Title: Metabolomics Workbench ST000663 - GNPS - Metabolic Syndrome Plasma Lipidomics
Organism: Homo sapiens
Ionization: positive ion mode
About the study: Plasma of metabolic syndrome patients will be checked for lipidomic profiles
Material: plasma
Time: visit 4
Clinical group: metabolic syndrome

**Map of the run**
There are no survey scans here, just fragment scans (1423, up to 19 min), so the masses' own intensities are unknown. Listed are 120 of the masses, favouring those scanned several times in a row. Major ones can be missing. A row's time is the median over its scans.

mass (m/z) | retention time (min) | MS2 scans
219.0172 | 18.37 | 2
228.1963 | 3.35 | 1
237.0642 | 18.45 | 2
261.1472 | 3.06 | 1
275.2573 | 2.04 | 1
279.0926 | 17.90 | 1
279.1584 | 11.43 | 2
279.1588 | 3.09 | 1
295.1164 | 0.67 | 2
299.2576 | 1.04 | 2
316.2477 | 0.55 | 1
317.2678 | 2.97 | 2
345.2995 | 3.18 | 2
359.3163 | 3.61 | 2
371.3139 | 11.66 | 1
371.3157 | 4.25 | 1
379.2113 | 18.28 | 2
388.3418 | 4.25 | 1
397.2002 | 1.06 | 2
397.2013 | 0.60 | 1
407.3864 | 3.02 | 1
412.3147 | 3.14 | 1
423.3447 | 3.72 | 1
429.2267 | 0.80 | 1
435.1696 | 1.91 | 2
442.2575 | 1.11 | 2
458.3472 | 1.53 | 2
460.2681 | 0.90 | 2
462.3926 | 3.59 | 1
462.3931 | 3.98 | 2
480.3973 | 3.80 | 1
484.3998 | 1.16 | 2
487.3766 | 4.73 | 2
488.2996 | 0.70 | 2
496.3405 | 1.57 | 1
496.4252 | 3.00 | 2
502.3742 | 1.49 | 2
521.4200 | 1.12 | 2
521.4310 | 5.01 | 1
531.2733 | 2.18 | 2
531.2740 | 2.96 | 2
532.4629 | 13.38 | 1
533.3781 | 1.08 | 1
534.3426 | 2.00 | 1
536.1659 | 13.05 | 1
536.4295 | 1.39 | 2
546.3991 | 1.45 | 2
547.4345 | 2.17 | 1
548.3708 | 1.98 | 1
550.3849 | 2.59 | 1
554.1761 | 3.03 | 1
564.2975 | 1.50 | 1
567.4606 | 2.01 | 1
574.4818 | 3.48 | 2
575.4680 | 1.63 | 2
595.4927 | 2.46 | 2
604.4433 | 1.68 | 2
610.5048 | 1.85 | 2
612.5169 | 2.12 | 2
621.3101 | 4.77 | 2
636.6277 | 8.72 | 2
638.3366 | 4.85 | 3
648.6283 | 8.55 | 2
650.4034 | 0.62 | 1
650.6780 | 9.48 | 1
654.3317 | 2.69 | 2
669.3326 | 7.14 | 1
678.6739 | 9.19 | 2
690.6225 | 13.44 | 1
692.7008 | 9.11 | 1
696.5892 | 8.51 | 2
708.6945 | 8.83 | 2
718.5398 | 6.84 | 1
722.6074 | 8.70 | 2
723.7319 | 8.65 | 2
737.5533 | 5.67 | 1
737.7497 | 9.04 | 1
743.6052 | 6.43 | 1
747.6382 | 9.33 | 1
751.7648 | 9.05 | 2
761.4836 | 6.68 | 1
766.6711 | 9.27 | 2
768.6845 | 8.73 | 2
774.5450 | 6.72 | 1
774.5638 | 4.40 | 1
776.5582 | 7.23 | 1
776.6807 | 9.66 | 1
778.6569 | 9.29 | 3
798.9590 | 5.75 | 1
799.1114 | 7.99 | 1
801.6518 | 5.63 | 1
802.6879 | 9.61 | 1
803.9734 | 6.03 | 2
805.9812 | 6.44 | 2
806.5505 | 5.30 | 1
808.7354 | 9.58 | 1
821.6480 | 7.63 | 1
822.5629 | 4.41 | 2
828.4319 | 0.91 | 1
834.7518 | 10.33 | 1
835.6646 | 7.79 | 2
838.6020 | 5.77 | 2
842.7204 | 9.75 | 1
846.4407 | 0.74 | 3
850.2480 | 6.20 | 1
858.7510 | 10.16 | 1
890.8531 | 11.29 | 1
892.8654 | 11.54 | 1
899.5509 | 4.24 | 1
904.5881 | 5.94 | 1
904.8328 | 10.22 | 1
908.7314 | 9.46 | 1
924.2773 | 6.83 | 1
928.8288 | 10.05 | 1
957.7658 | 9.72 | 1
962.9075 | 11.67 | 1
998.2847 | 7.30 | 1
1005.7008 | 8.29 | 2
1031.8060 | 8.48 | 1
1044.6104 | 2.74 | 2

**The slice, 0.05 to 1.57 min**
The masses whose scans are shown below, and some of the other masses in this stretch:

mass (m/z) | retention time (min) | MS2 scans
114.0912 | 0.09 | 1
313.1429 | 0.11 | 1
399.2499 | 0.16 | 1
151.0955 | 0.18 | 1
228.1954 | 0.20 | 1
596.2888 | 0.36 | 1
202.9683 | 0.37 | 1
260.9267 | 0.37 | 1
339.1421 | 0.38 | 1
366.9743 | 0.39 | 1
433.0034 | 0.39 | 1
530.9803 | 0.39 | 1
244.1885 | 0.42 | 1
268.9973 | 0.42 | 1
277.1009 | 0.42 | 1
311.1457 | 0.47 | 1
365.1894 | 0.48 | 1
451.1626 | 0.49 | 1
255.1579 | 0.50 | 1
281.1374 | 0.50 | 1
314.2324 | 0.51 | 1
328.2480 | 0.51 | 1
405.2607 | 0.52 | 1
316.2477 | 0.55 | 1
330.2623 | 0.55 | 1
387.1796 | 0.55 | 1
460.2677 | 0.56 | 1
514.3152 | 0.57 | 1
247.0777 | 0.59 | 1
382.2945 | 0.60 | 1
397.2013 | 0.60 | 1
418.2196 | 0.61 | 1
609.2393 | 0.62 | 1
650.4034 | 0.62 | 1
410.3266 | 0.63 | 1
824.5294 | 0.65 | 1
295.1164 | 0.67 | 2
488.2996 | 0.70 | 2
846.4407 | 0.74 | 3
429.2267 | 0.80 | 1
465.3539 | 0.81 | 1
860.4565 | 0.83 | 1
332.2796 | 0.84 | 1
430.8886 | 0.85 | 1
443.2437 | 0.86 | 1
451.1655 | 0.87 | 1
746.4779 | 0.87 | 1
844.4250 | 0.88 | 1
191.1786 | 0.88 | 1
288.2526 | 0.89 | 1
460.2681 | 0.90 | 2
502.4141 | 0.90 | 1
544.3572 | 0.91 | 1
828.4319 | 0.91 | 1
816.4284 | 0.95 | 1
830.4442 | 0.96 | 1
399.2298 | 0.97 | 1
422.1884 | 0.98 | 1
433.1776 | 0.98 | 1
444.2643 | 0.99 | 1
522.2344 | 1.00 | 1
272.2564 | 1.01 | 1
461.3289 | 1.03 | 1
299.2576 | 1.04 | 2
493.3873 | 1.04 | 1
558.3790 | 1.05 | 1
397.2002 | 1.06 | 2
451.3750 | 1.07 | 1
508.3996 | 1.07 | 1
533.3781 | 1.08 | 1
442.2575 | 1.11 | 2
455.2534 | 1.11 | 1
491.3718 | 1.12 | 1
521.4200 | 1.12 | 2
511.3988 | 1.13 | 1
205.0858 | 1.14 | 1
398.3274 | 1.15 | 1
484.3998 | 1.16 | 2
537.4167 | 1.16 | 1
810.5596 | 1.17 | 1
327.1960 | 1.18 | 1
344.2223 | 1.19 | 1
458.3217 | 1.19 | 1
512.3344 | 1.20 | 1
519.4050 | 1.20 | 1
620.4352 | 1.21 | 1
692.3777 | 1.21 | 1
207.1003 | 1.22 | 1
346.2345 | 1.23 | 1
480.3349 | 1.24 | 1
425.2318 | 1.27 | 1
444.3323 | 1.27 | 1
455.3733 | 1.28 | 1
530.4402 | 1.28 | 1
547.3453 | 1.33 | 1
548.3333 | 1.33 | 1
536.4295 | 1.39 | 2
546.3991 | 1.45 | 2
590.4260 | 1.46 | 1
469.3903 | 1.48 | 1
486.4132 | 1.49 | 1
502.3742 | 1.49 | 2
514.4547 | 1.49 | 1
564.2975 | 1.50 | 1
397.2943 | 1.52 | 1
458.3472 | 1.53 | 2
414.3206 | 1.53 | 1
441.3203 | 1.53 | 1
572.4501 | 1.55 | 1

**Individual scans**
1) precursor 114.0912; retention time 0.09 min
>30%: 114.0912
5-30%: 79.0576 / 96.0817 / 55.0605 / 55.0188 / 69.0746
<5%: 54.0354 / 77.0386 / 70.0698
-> Tentative composition C6H12NO+. The call may need more than this one scan.

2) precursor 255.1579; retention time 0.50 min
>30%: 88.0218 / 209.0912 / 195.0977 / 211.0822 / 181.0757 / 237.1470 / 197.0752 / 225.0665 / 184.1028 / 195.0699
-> Tentative composition C14H23O4+.

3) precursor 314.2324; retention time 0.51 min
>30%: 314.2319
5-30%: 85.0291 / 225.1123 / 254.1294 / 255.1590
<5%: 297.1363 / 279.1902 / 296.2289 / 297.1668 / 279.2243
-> acylcarnitine; CAR 10:1; C17H31NO4; [M+H]+.
Fragment ions:
- 314.2319 = C17H32NO4+ precursor
- 255.1590 = C14H23O4+ (loss of C3H9N)
- 85.0291 = C4H5O2+

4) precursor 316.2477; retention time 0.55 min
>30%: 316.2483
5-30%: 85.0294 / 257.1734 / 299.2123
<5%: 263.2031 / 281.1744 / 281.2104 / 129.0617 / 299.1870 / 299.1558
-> acylcarnitine; CAR 10:0; C17H33NO4; [M+H]+.
Fragment ions:
- 316.2483 = C17H34NO4+ precursor
- 281.2104 = C17H29O3+ (loss of H2O + NH3)
- 257.1734 = C14H25O4+ (loss of C3H9N)
- 85.0294 = C4H5O2+

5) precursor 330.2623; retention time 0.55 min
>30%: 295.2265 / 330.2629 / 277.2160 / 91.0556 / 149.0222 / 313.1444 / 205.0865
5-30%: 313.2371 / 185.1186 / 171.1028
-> Likely formula C18H32O4 ([M+NH4]+, ion C18H36NO4+). A better scan would help confirm this.
Fragment ions:
- 330.2629 = C18H36NO4+ precursor
- 313.2371 = C18H33O4+ (loss of NH3)
- 295.2265 = C18H31O3+ (loss of H2O + NH3)
- 277.2160 = C18H29O2+ (loss of 2 H2O + NH3)
- 185.1186 = C10H17O3+
- 171.1028 = C9H15O3+

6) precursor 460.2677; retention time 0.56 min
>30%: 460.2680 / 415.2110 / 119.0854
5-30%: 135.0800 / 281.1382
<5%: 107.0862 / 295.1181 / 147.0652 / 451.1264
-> Tentative composition C26H38NO6+.
Fragment ions:
- 460.2680 = C26H38NO6+ precursor
- 415.2110 = C24H31O6+ (loss of C2H7N)
- 281.1382 = C15H21O5+
- 135.0800 = C9H11O+
- 119.0854 = C9H11+
- 107.0862 = C8H11+

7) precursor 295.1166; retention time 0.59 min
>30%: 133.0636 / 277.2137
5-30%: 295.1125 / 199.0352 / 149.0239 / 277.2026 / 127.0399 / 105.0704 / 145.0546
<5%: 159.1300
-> Ion formula C15H19O6+; adduct and structure open. A better scan would help confirm this.

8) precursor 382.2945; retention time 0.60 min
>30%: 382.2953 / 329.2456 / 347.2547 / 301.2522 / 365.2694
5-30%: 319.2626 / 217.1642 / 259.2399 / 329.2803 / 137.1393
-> Ion formula C22H40NO4+; adduct and structure open.
Fragment ions:
- 382.2953 = C22H40NO4+ precursor
- 365.2694 = C22H37O4+ (loss of NH3)
- 329.2456 = C22H33O2+ (loss of 2 H2O + NH3)
- 319.2626 = C21H35O2+ (loss of CH5NO2)
- 301.2522 = C21H33O+

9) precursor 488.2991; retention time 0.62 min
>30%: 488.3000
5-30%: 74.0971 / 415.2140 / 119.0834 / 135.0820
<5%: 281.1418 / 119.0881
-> Tentative composition C28H42NO6+. The call may need more than this one scan.
Fragment ions:
- 488.3000 = C28H42NO6+ precursor
- 415.2140 = C24H31O6+ (loss of C4H11N)
- 74.0971 = C4H12N+

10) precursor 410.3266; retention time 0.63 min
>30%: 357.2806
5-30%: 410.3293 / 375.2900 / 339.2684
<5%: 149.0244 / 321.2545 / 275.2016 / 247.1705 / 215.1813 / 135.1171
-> ChenoDeoxyCholic acid, CC(CCC(=O)O)C1CCC2C3C(O)CC4CC(O)CCC4(C)C3CCC12C or a close isomer (C24H40O4, [M+NH4]+). Class: Steroids and steroid derivatives.
Fragment ions:
- 410.3293 = C24H44NO4+ precursor
- 375.2900 = C24H39O3+ (loss of H2O + NH3)
- 357.2806 = C24H37O2+ (loss of 2 H2O + NH3)
- 339.2684 = C24H35O+
- 149.0244 = C8H5O3+

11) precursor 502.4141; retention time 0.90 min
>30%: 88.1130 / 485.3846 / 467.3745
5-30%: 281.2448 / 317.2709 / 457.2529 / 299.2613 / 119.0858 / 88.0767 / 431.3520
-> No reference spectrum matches. Formula: undetermined. Small ions: 119.0858 C9H11+, 88.1130 C5H14N+, 88.0767 C4H10NO+.

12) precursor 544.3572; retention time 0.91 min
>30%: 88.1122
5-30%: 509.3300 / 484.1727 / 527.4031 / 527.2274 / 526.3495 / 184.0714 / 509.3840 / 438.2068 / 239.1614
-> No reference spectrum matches. Ranked ion formulas (unconfirmed): C27H50N3O8+ 0.24. Mass differences fit H2O to 526.3495. Small ions: 88.1122 C5H14N+.

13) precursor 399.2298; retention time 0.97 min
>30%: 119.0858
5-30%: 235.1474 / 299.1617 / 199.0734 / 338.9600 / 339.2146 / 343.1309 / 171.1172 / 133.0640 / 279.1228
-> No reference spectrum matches. Formula: undetermined. Small ions: 171.1172 C13H15+, 119.0858 C9H11+.

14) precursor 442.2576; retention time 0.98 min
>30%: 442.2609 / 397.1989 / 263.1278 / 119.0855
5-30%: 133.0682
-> Tentative composition C26H36NO5+. Another ion of the same compound would help confirm this.
Fragment ions:
- 442.2609 = C26H36NO5+ precursor
- 397.1989 = C24H29O5+ (loss of C2H7N)
- 263.1278 = C15H19O4+
- 119.0855 = C9H11+

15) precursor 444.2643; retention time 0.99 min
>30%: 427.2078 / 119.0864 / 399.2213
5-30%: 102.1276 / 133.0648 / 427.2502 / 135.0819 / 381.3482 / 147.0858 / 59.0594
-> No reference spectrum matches. Formula: undetermined. Small ions: 119.0864 C9H11+, 102.1276 C6H16N+, 59.0594 C2H7N2+.

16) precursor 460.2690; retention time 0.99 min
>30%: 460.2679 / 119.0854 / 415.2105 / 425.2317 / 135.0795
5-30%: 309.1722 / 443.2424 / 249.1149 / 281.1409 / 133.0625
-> Tentative composition C26H38NO6+.
Fragment ions:
- 460.2679 = C26H38NO6+ precursor
- 443.2424 = C26H35O6+ (loss of NH3)
- 425.2317 = C26H33O5+ (loss of H2O + NH3)
- 415.2105 = C24H31O6+ (loss of C2H7N)
- 309.1722 = C20H23NO2+•
- 281.1409 = C18H19NO2+•
- 249.1149 = C17H15NO+•
- 135.0795 = C9H11O+
- 119.0854 = C9H11+

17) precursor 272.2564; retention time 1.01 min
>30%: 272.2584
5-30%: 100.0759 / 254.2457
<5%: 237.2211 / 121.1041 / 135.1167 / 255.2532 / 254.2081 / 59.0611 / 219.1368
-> Tentative composition C16H34NO2+.
Fragment ions:
- 272.2584 = C16H34NO2+ precursor
- 237.2211 = C16H29O+ (loss of H2O + NH3)
- 135.1167 = C10H15+
- 100.0759 = C5H10NO+

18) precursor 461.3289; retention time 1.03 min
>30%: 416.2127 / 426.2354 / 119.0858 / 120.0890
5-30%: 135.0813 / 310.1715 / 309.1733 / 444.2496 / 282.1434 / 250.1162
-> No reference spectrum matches. Formula: undetermined. Small ions: 135.0813 C9H11O+, 119.0858 C9H11+.

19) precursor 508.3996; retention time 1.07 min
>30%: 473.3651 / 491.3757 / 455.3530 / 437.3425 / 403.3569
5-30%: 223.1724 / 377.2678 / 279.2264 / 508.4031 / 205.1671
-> Likely formula C30H50O5 ([M+NH4]+, ion C30H54NO5+).
Fragment ions:
- 508.4031 = C30H54NO5+ precursor
- 491.3757 = C30H51O5+ (loss of NH3)
- 473.3651 = C30H49O4+ (loss of H2O + NH3)
- 455.3530 = C30H47O3+ (loss of 2 H2O + NH3)
- 437.3425 = C30H45O2+
- 403.3569 = C27H47O2+
- 377.2678 = C23H37O4+

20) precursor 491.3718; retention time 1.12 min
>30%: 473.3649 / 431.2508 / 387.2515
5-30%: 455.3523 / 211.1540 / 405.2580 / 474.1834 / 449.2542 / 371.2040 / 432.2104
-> Comes out with scan 19, and the two masses fit one molecule, C30H50O5, as [M+NH4]+ there and [M+H]+ here. Going by this scan only: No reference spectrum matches. Formula: undetermined. Mass differences fit H2O to 473.3649, 2 H2O to 455.3523.

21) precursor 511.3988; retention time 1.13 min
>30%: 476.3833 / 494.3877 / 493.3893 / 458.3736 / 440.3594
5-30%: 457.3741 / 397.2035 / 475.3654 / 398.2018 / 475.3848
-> Tentative composition C30H55O6+.

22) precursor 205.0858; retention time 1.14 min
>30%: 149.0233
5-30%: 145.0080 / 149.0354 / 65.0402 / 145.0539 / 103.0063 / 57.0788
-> [M+H-H2O]+ of C12H14O4; best candidate, uncertain: Monobutyl phthalate, CCCCOC(=O)c1ccccc1C(=O)O. A better scan would help confirm this.
Fragment ions:
- 149.0233 = C8H5O3+ (loss of C4H8)
Candidates for C12H14O4 [M+H-H2O]+, with the chance of each:
- 53% Monobutyl phthalate, CCCCOC(=O)c1ccccc1C(=O)O
- 47% other

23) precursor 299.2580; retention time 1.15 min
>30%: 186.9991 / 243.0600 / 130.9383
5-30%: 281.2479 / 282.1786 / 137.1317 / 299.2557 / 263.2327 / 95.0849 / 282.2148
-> Ion formula C18H35O3+; adduct and structure open. A better scan would help confirm this. Much of the strong signal is not assigned to this ion.

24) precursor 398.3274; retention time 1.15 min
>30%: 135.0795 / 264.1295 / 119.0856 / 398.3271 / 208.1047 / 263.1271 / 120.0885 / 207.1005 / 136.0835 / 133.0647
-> Tentative composition C23H44NO4+.

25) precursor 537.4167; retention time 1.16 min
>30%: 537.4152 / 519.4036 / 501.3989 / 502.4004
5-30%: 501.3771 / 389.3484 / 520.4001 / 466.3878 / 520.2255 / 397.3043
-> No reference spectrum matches. Formula: undetermined. Mass differences fit 2 H2O to 501.3989.

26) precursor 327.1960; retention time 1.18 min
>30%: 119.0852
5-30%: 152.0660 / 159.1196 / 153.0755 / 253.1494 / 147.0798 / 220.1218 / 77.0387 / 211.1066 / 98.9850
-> Tentative composition C21H27O3+. A better scan would help confirm this.
Fragment ions:
- 147.0798 = C10H11O+
- 119.0852 = C9H11+
- 77.0387 = C6H5+

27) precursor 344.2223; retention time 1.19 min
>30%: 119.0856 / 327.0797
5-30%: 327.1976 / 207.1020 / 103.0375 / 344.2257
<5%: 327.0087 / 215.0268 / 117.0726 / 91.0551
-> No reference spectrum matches. Formula: undetermined. Mass differences fit NH3 to 327.1976. Small ions: 119.0856 C9H11+.

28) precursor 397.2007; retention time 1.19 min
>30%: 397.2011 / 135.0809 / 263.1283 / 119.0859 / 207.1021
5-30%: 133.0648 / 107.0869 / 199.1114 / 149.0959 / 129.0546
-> Tentative composition C24H29O5+.
Fragment ions:
- 397.2011 = C24H29O5+ precursor
- 263.1283 = C15H19O4+
- 207.1021 = C12H15O3+
- 199.1114 = C14H15O+
- 149.0959 = C10H13O+
- 135.0809 = C9H11O+
- 133.0648 = C9H9O+
- 129.0546 = C6H9O3+
- 119.0859 = C9H11+
Candidates for C24H30O6 [M+H-H2O]+, with the chance of each:
- 10% Dimethyldibenzylidene sorbitol, Cc1ccc(C2OC3COC(c4ccc(C)c(C)c4)OC3C(C(O)CO)O2)cc1C
- 3% Cc1cc(C)cc(C2OC3COC(c4cc(C)cc(C)c4)OC3C(C(O)CO)O2)c1
- 87% other

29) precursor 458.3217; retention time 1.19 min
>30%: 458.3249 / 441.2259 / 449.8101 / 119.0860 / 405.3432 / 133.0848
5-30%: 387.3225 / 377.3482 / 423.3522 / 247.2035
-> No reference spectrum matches. Formula: undetermined. Small ions: 119.0860 C9H11+.

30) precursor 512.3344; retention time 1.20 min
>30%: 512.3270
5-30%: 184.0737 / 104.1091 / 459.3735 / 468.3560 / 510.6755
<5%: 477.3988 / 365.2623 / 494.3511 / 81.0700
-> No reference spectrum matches. Formula: undetermined. Small ions: 81.0700 C6H9+.

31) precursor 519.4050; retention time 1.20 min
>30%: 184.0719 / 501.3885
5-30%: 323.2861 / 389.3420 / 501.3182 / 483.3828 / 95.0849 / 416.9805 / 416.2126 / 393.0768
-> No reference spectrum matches. Formula: undetermined. Small ions: 95.0849 C7H11+.

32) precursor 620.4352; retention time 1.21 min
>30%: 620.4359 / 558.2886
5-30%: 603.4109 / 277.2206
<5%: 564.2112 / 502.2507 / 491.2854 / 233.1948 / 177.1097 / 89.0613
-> Tentative composition C32H62NO10+. A better scan would help confirm this.

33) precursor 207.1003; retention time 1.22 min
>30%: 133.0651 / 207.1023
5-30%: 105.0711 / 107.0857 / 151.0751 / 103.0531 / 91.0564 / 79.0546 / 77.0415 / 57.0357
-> Ion formula C12H15O3+; adduct and structure open. A better scan would help confirm this.
Fragment ions:
- 207.1023 = C12H15O3+ precursor
- 151.0751 = C9H11O2+ (loss of C3H4O)
- 133.0651 = C9H9O+ (loss of C3H6O2)
- 107.0857 = C8H11+
- 79.0546 = C6H7+

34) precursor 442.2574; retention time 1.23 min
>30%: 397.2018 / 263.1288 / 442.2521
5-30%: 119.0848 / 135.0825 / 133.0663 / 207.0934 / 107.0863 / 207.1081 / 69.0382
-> Tentative composition C26H36NO5+.
Fragment ions:
- 397.2018 = C24H29O5+ (loss of C2H7N)
- 263.1288 = C15H19O4+
- 119.0848 = C9H11+
- 107.0863 = C8H11+

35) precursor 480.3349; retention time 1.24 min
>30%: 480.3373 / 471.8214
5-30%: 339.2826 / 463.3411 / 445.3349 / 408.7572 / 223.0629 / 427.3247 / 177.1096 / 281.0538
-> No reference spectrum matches. Formula: undetermined.

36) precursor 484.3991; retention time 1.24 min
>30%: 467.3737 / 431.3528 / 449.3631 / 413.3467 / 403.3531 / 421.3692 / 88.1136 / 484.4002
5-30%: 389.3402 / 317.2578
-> Tentative composition C28H54NO5+.
Fragment ions:
- 484.4002 = C28H54NO5+ precursor
- 467.3737 = C28H51O5+ (loss of NH3)
- 449.3631 = C28H49O4+ (loss of H2O + NH3)
- 431.3528 = C28H47O3+ (loss of 2 H2O + NH3)
- 421.3692 = C27H49O3+ (loss of CH5NO2)
- 389.3402 = C26H45O2+

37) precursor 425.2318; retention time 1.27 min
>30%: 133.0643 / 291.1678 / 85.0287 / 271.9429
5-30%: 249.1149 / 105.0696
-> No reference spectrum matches. Formula: undetermined. Small ions: 105.0696 C8H9+, 85.0287 C4H5O2+.

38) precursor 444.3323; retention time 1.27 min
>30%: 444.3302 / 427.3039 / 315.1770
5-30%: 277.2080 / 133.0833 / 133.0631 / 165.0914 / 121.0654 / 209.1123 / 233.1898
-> [M+NH4]+ of C24H42O6; best candidate, uncertain: CC(C)(C)CC(C)(C)c1ccc(OCCOCCOCCOCCOCCO)cc1. Class: Benzene and substituted derivatives. A better scan would help confirm this.
Fragment ions:
- 444.3302 = C24H46NO6+ precursor
- 427.3039 = C24H43O6+ (loss of NH3)
- 233.1898 = C16H25O+
- 165.0914 = C10H13O2+
- 121.0654 = C8H9O+
Candidates for C24H42O6 [M+NH4]+, with the chance of each:
- 70% CC(C)(C)CC(C)(C)c1ccc(OCCOCCOCCOCCOCCO)cc1
- 3% CCCCCC(C)(C)c1ccc(OCCOCCOCCOCCOCCO)cc1
- 27% other

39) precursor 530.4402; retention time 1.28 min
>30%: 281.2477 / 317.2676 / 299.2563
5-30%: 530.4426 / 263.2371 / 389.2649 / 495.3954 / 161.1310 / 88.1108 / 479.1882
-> Likely formula C30H56O6 ([M+NH4]+, ion C30H60NO6+).
Fragment ions:
- 530.4426 = C30H60NO6+ precursor
- 317.2676 = C18H37O4+
- 299.2563 = C18H35O3+
- 281.2477 = C18H33O2+
- 263.2371 = C18H31O+

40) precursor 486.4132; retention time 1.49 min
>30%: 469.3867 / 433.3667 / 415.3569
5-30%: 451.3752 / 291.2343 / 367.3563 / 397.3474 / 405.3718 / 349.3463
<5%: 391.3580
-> Tentative composition C28H56NO5+. Another ion of the same compound would help confirm this.
Fragment ions:
- 469.3867 = C28H53O5+ (loss of NH3)
- 433.3667 = C28H49O3+ (loss of 2 H2O + NH3)
- 415.3569 = C28H47O2+
- 405.3718 = C27H49O2+
- 397.3474 = C28H45O+
- 367.3563 = C24H47O2+
- 349.3463 = C24H45O+

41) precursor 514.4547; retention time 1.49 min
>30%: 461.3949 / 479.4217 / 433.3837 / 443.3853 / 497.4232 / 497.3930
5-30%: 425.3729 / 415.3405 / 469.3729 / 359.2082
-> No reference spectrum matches. Formula: undetermined. Mass differences fit H2O + NH3 to 479.4217.

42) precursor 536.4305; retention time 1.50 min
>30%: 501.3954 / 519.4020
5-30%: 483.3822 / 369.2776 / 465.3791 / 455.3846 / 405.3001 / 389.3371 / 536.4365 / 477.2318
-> Tentative composition C32H58NO5+.
Fragment ions:
- 536.4365 = C32H58NO5+ precursor
- 519.4020 = C32H55O5+ (loss of NH3)
- 501.3954 = C32H53O4+ (loss of H2O + NH3)
- 483.3822 = C32H51O3+ (loss of 2 H2O + NH3)
- 465.3791 = C28H51NO4+•
- 405.3001 = C25H41O4+

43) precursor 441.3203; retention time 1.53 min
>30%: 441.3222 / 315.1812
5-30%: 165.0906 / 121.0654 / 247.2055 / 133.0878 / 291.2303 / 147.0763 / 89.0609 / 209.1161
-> Likely formula C25H44O6 ([M+H]+, ion C25H45O6+). Class: Benzene and substituted derivatives.
Fragment ions:
- 441.3222 = C25H45O6+ precursor
- 315.1812 = C16H27O6+
- 291.2303 = C19H31O2+
- 247.2055 = C17H27O+
- 209.1161 = C12H17O3+
- 165.0906 = C10H13O2+
- 121.0654 = C8H9O+
Candidates for C25H44O6 [M+H]+, with the chance of each:
- 23% CCCCCCC(C)(C)c1ccc(OCCOCCOCCOCCOCCO)cc1
- 22% CCCCCCCCCc1ccc(OCCOCCOCCOCCOCCO)cc1
- 55% other

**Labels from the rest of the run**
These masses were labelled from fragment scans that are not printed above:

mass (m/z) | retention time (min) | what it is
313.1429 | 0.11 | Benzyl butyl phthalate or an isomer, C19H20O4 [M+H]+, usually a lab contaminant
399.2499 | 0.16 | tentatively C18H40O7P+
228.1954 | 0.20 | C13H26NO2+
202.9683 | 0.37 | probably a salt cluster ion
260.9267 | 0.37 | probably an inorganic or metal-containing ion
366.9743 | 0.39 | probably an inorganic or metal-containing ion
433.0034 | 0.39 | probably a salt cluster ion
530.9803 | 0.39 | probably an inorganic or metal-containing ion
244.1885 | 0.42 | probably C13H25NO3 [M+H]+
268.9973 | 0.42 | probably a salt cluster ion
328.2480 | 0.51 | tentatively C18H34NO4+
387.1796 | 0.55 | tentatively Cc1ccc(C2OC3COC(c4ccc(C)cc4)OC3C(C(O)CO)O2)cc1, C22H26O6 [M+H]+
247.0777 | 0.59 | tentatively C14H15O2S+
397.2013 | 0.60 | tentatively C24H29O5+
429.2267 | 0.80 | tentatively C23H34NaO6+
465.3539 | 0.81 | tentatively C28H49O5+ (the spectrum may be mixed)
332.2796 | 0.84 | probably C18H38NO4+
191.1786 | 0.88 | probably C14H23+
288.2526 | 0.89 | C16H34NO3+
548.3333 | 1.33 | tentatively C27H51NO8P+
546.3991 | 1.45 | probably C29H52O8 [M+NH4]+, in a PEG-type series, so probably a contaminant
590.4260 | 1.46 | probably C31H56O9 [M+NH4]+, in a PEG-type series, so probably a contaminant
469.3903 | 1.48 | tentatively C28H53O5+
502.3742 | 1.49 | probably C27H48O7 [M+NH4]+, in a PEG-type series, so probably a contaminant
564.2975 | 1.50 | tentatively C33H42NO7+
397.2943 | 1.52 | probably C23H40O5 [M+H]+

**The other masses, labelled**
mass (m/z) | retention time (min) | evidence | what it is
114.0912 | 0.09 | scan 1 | tentatively C6H12NO+
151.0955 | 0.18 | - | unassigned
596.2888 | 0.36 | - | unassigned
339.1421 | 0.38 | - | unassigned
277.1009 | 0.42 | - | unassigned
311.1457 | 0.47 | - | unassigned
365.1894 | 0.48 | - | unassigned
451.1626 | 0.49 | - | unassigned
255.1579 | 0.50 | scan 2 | tentatively C14H23O4+
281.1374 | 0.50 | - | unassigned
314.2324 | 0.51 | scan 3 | CAR 10:1, C17H31NO4 [M+H]+
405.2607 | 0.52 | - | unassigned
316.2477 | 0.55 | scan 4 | CAR 10:0, C17H33NO4 [M+H]+
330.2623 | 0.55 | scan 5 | probably C18H32O4 [M+NH4]+
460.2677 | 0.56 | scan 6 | tentatively C26H38NO6+
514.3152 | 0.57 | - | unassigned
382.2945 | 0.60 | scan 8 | C22H40NO4+
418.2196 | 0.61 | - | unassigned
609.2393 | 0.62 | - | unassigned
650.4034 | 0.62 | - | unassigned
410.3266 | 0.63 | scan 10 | ChenoDeoxyCholic acid or an isomer, C24H40O4 [M+NH4]+
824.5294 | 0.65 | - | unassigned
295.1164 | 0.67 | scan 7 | probably C15H19O6+
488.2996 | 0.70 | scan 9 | tentatively C28H42NO6+
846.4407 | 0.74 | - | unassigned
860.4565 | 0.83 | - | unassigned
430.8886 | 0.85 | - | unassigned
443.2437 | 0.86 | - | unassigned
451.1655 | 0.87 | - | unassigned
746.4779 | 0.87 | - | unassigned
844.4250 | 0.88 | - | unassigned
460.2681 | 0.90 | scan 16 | tentatively C26H38NO6+
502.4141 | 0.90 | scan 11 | unassigned
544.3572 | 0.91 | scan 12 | unassigned
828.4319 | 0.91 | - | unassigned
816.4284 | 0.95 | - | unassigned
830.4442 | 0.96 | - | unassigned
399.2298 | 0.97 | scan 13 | unassigned
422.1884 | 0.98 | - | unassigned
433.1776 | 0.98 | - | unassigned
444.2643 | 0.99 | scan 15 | unassigned
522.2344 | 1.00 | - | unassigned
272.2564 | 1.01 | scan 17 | tentatively C16H34NO2+
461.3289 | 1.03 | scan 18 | unassigned
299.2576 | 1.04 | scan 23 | probably C18H35O3+ (the spectrum may be mixed)
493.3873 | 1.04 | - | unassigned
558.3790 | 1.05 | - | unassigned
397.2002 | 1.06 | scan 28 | tentatively C24H29O5+
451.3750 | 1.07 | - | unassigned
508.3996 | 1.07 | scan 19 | probably C30H50O5 [M+NH4]+
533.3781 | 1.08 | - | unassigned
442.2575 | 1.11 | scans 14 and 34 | tentatively C26H36NO5+
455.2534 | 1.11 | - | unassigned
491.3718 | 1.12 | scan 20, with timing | probably [M+H]+ of the molecule that gives 508.3996 (C30H50O5)
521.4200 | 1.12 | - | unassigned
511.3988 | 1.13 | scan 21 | tentatively C30H55O6+
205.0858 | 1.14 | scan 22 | tentatively Monobutyl phthalate, C12H14O4 [M+H-H2O]+, usually a lab contaminant
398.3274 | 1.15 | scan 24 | tentatively C23H44NO4+
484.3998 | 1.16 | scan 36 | tentatively C28H54NO5+
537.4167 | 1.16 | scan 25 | unassigned
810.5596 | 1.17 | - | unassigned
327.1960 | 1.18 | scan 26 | tentatively C21H27O3+
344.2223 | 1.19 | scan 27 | unassigned
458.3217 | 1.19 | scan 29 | unassigned
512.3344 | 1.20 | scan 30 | unassigned
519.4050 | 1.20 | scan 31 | unassigned
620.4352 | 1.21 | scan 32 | tentatively C32H62NO10+
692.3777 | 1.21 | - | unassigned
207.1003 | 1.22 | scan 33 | probably C12H15O3+
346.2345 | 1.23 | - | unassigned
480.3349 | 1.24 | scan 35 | unassigned
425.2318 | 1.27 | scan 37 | unassigned
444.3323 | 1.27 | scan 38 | tentatively CC(C)(C)CC(C)(C)c1ccc(OCCOCCOCCOCCOCCO)cc1, C24H42O6 [M+NH4]+, usually a lab contaminant
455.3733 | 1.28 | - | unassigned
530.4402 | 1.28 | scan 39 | probably C30H56O6 [M+NH4]+
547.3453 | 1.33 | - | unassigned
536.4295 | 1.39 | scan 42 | tentatively C32H58NO5+
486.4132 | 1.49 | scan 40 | tentatively C28H56NO5+
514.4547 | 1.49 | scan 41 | unassigned
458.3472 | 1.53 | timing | probably [M+NH4]+ of the molecule that gives 441.3203 (C25H44O6)
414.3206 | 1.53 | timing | probably [M+NH4]+ of the molecule that gives 397.2943 (C23H40O5)
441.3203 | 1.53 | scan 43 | probably C25H44O6 [M+H]+
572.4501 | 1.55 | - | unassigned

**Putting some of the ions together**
- At 1.07 min, 2 masses probably come from one molecule, C30H50O5: 508.3996 [M+NH4]+ and 491.3718 [M+H]+.
- At 1.52 min, 2 masses probably come from one molecule, C23H40O5: 397.2943 [M+H]+ and 414.3206 [M+NH4]+.
- At 1.53 min, 2 masses probably come from one molecule, C25H44O6: 441.3203 [M+H]+ and 458.3472 [M+NH4]+.